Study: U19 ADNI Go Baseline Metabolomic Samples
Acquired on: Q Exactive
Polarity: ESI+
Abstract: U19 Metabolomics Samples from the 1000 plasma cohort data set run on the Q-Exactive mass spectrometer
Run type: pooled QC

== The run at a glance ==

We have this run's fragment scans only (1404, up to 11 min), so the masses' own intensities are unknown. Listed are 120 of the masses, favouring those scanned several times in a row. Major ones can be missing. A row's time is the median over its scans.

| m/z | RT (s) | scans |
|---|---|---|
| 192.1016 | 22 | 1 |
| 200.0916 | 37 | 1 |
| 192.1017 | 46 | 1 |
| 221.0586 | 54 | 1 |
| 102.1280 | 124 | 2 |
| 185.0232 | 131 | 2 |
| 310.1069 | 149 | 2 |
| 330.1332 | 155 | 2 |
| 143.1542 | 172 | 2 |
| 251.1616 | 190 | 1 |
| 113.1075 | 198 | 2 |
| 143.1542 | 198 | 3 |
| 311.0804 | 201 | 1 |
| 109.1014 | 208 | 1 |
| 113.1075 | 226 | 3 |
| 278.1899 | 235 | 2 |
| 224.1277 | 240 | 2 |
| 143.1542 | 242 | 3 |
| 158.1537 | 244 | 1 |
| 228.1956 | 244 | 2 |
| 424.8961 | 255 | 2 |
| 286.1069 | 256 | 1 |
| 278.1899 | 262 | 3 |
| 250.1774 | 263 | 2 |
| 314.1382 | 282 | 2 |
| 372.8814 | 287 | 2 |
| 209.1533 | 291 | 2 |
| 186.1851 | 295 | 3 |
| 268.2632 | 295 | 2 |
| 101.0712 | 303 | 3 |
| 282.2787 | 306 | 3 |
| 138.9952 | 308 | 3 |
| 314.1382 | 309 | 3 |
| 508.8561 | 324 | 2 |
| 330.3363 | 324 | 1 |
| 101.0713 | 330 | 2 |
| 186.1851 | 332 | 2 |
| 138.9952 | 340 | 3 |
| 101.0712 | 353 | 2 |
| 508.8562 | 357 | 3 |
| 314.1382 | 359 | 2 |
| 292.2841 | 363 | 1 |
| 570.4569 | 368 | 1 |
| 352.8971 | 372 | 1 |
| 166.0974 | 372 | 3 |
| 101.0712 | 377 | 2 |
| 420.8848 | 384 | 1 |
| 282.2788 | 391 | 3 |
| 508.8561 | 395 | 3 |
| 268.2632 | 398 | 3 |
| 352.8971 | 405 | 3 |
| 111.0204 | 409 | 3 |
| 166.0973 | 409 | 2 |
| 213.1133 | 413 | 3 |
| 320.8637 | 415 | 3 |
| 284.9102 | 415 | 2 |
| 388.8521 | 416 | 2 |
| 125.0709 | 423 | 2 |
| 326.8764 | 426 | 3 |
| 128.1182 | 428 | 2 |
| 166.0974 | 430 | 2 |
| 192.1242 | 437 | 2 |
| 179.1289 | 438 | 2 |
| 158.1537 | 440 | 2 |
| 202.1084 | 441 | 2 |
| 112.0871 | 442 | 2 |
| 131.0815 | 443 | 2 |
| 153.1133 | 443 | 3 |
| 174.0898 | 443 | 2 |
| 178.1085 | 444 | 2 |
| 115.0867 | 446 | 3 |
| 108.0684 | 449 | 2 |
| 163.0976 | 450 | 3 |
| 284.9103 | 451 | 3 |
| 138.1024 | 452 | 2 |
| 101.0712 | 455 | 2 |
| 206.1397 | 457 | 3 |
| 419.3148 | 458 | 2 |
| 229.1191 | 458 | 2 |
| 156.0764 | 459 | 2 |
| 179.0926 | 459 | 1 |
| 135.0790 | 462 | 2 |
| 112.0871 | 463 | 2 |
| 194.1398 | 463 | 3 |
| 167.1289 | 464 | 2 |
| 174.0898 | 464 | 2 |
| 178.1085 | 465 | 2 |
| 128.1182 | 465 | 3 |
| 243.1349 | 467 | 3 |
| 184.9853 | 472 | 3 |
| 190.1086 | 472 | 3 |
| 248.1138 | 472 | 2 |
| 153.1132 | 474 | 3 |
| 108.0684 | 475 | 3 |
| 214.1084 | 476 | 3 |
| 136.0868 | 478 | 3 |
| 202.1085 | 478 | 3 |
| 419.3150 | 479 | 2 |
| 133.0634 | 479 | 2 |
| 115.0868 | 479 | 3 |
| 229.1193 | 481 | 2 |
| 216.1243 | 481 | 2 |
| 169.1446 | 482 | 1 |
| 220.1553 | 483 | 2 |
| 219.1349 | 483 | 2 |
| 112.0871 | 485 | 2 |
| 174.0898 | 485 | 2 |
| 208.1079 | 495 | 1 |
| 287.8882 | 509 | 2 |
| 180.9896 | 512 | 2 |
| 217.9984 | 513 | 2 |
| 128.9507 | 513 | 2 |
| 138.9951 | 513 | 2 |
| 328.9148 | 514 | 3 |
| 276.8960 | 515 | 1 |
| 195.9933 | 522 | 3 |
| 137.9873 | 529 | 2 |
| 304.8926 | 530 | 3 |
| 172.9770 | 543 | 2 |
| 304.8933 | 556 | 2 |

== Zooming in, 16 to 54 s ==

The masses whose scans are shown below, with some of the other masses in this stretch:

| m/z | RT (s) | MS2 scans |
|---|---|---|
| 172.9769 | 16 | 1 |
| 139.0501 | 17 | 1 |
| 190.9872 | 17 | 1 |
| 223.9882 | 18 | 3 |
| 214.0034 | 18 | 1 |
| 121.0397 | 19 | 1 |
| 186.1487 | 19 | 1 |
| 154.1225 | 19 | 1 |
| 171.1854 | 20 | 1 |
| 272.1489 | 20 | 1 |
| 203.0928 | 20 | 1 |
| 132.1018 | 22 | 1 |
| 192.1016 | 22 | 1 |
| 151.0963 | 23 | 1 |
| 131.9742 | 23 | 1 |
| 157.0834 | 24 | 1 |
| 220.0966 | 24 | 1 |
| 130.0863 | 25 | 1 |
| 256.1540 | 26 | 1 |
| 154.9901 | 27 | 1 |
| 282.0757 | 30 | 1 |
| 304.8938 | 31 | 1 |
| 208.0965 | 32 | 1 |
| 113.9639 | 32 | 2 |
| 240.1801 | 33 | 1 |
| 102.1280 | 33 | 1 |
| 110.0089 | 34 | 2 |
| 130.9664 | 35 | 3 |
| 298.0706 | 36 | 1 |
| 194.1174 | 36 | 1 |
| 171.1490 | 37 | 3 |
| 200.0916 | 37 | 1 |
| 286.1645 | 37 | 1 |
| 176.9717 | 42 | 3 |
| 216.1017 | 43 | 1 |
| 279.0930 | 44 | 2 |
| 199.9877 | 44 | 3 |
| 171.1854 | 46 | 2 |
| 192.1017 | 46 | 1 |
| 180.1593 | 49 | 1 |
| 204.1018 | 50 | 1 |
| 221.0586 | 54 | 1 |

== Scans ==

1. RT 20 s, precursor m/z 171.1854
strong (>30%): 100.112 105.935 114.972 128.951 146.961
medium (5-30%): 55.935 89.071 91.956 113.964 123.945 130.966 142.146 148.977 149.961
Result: Likely inorganic or metal-containing ion. Estimated probability 0.80.

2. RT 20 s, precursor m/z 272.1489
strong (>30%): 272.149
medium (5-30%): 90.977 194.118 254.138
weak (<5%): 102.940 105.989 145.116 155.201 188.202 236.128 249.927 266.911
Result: Losses from the precursor: H2O to 254.138, 2 H2O to 236.128. Fragments: 254.138 C13H20NO4+, 236.128 C13H18NO3+, 194.118 C11H16NO2+. Ion formula probably C13H22NO5+. Estimated probability 0.73.

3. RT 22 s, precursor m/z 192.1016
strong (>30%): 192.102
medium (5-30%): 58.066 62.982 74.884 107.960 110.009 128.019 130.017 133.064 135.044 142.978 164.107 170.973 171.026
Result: Losses from the precursor: CO to 164.107. Fragments: 164.107 C10H14NO+, 135.044 C8H7O2+, 133.064 C9H9O+, 58.066 C3H8N+. Ion formula probably C11H14NO2+.

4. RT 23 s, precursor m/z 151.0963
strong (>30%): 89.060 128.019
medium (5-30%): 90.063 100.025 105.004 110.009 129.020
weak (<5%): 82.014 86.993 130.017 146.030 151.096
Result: [M+H]+ of C6H14O4, probably Triethylene glycol, OCCOCCOCCO. Estimated probability 0.79. Likely class: Organooxygen compounds.
Ranked candidates for C6H14O4 [M+H]+:
- 79% Triethylene glycol, OCCOCCOCCO
- 21% other

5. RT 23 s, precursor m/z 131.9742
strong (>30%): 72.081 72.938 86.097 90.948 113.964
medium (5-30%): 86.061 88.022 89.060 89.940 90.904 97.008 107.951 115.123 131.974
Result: Reads as iron adduct ion (FeC2H6NO2+). Estimated probability 0.97.

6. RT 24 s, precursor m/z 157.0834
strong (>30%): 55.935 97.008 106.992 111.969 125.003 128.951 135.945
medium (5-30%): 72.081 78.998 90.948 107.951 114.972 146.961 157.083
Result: Ion formula C6H14NaO3+; adduct and structure open. Another ion of the same compound would help confirm this. Some main peaks are unassigned, so the spectrum may be mixed.

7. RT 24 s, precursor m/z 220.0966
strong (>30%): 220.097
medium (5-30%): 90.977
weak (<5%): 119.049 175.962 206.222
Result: Ion formula probably C12H14NO3+.

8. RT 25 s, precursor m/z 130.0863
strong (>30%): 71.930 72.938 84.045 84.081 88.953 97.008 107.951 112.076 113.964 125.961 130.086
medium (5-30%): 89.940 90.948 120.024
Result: Losses from the precursor: H2O to 112.076, CH2O2 to 84.081, C2H6O to 84.045. Ion formula probably C6H12NO2+. Some main peaks are unassigned, so the spectrum may be mixed.

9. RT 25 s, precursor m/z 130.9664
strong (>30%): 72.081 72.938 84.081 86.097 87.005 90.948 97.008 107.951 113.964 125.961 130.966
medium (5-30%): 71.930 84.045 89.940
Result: Reads as iron adduct ion (FeC2H5NO2+). Estimated probability 0.97.

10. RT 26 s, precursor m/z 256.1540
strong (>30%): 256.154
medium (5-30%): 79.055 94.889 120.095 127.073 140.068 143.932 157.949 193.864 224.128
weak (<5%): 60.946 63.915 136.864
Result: Losses from the precursor: CH4O to 224.128. Ion formula probably C13H22NO4+. A better scan would help confirm this.

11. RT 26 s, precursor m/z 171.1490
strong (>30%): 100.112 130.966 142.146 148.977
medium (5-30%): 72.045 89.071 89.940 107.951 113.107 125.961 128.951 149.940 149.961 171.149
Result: Assigned ions: 100.112 C6H14N+, 89.071 C3H9N2O+, 72.045 C3H6NO+. Likely formula C9H18N2O ([M+H]+, ion C9H19N2O+).

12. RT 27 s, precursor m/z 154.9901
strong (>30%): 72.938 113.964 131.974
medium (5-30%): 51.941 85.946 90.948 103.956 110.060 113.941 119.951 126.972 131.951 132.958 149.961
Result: Likely inorganic or metal-containing ion. Estimated probability 0.80.

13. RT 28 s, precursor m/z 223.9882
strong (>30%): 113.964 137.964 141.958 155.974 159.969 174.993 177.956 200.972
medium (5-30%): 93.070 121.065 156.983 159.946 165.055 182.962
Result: Likely inorganic or metal-containing ion. Estimated probability 0.80.

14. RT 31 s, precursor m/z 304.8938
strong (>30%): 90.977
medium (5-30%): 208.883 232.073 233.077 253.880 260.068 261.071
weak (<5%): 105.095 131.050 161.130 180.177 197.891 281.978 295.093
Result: Likely inorganic or metal-containing ion. A better scan would help confirm this. Estimated probability 0.78.

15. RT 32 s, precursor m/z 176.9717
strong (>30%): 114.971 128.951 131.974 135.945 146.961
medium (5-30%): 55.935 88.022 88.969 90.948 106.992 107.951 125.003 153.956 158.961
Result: Likely inorganic or metal-containing ion. Estimated probability 0.80.

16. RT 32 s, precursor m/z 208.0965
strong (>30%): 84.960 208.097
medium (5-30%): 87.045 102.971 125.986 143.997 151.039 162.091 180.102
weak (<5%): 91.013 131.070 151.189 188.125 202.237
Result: Losses from the precursor: CO to 180.102, CH2O2 to 162.091. Ion formula probably C11H14NO3+. A better scan would help confirm this.

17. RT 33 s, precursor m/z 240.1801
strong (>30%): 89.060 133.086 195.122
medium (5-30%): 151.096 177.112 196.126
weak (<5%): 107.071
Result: Losses from the precursor: C2H7N to 195.122. Fragments: 195.122 C8H19O5+, 177.112 C8H17O4+, 151.096 C6H15O4+, 107.071 C4H11O3+, 89.060 C4H9O2+. [M+NH4]+ of C10H22O5, probably 3,6,9,12-Tetraoxatetradecan-1-ol, CCOCCOCCOCCOCCO. Estimated probability 0.73. Likely class: Organooxygen compounds.
Ranked candidates for C10H22O5 [M+NH4]+:
- 73% 3,6,9,12-Tetraoxatetradecan-1-ol, CCOCCOCCOCCOCCO
- 27% other

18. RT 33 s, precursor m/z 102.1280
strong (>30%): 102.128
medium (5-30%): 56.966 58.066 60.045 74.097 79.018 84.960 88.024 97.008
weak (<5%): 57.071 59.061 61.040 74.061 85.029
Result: Losses from the precursor: C2H4 to 74.097, C2H7N to 57.071. [M+H]+ of C6H15N; best candidate, uncertain: Triethylamine, CCN(CC)CC.

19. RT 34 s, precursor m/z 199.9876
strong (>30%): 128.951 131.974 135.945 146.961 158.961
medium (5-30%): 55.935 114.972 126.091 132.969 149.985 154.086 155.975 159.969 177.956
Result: Likely inorganic or metal-containing ion. Estimated probability 0.80.

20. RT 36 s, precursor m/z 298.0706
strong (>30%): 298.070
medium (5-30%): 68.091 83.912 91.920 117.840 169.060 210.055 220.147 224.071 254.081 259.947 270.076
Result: Losses from the precursor: CO to 270.076, CO2 to 254.081, C2H2O3 to 224.071. Ion formula probably C16H12NO5+. Estimated probability 0.73.
Ranked candidates for C16H11NO5 [M+H]+:
- 42% CC1=CC(=Cc2ccc(-c3ccccc3[N+](=O)[O-])o2)C(=O)O1
- 4% 1-[5-(5-hydroxy-1-benzofuran-2-yl)-2-nitrophenyl]ethanone, CC(=O)c1cc(-c2cc3cc(O)ccc3o2)ccc1[N+](=O)[O-]
- 4% COC(=O)c1ccc(C=C2N=C(c3ccco3)OC2=O)cc1
- 50% other

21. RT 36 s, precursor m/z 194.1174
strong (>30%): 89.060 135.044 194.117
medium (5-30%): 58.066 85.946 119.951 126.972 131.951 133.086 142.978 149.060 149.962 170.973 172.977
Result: Losses from the precursor: C2H7N to 149.060, C3H9N to 135.044. Ion formula C11H16NO2+; adduct and structure open. A better scan would help confirm this.

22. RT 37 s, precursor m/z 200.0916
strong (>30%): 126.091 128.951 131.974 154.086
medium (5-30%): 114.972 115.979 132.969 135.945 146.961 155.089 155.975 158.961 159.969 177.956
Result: Losses from the precursor: CH2O2 to 154.086, C2H2O3 to 126.091. Ion formula probably C9H14NO4+. A better scan would help confirm this. Some main peaks are unassigned, so the spectrum may be mixed.

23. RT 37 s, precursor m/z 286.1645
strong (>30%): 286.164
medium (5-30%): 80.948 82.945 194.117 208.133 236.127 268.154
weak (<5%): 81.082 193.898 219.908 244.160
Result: Losses from the precursor: H2O to 268.154. Assigned product ions: 268.154 C14H22NO4+, 208.133 C12H18NO2+. Ion formula probably C14H24NO5+. Estimated probability 0.84.

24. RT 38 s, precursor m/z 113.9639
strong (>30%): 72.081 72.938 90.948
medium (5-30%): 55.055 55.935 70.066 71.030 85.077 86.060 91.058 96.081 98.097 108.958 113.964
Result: Reads as iron adduct ion (FeC2H4NO+). A better scan would help confirm this. Estimated probability 0.95.

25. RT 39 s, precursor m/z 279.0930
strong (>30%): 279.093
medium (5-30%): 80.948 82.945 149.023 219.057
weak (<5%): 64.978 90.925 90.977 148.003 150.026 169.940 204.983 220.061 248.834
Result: Ion formula probably C18H16OP+. A better scan would help confirm this.

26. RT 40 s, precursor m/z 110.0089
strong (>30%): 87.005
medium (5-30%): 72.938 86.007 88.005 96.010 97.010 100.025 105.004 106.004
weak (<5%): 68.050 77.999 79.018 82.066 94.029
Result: Reads as magnesium adduct ion (MgC3H4NO2+). Estimated probability 0.94.

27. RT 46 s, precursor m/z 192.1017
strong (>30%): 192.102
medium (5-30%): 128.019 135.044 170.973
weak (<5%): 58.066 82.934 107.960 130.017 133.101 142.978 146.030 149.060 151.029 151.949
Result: Ion formula probably C11H14NO2+. A better scan would help confirm this.

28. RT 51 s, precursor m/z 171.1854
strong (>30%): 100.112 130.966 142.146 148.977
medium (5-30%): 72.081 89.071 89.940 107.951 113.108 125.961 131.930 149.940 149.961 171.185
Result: Likely formula C10H22N2 ([M+H]+, ion C10H23N2+). Some main peaks are unassigned, so the spectrum may be mixed.

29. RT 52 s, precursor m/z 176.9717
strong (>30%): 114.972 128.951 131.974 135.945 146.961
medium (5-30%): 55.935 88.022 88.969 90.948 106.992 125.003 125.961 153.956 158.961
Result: Likely inorganic or metal-containing ion. Estimated probability 0.80.

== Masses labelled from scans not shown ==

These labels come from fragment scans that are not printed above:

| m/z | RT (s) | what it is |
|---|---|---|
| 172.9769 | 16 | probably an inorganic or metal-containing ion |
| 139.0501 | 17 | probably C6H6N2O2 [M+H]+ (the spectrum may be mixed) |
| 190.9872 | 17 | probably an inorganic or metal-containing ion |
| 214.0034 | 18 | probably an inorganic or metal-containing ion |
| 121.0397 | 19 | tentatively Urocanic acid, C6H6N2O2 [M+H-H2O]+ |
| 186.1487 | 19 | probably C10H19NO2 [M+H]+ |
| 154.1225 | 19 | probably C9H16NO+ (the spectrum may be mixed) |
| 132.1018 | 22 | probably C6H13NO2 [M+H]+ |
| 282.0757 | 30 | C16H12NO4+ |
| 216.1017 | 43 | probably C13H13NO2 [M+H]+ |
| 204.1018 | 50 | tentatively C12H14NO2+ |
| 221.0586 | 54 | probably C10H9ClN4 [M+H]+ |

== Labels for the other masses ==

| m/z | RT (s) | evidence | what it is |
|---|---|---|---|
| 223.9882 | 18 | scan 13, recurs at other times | probably an inorganic or metal-containing ion (perhaps background, or a peak's tail) |
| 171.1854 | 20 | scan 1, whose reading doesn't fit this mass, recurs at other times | unknown (perhaps background, or a peak's tail) |
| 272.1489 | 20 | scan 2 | tentatively C13H22NO5+ |
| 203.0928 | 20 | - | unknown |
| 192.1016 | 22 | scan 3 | tentatively C11H14NO2+ |
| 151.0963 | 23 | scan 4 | likely Triethylene glycol, C6H14O4 [M+H]+, usually a lab contaminant |
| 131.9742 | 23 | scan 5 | probably an iron adduct ion |
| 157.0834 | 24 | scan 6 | probably C6H14NaO3+ (the spectrum may be mixed) |
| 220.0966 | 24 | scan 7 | tentatively C12H14NO3+ |
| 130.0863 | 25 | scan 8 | tentatively C6H12NO2+ (the spectrum may be mixed) |
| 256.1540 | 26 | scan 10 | tentatively C13H22NO4+ |
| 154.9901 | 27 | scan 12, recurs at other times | probably an inorganic or metal-containing ion (perhaps background, or a peak's tail) |
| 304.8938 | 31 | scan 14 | probably an inorganic or metal-containing ion |
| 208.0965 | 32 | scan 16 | tentatively C11H14NO3+ |
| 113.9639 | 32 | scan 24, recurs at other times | probably an iron adduct ion (perhaps background, or a peak's tail) |
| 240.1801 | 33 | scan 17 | likely 3,6,9,12-Tetraoxatetradecan-1-ol, C10H22O5 [M+NH4]+, usually a lab contaminant |
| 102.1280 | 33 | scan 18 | tentatively Triethylamine, C6H15N [M+H]+, usually a lab contaminant |
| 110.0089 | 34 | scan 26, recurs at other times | probably a magnesium adduct ion (perhaps background, or a peak's tail) |
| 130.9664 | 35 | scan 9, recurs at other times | probably an iron adduct ion (perhaps background, or a peak's tail) |
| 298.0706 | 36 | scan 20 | tentatively C16H12NO5+ |
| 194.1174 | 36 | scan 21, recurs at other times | probably C11H16NO2+ (perhaps background, or a peak's tail) |
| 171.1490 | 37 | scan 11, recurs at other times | probably C9H18N2O [M+H]+ (perhaps background, or a peak's tail) |
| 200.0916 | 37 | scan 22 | tentatively C9H14NO4+ (the spectrum may be mixed) |
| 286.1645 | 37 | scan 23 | tentatively C14H24NO5+ |
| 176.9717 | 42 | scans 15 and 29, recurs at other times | probably an inorganic or metal-containing ion (perhaps background, or a peak's tail) |
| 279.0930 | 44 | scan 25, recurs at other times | tentatively C18H16OP+ (perhaps background, or a peak's tail) |
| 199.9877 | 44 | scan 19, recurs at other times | probably an inorganic or metal-containing ion (perhaps background, or a peak's tail) |
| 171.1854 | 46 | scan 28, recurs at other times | probably C10H22N2 [M+H]+ (the spectrum may be mixed) (perhaps background, or a peak's tail) |
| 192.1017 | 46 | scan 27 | tentatively C11H14NO2+ |
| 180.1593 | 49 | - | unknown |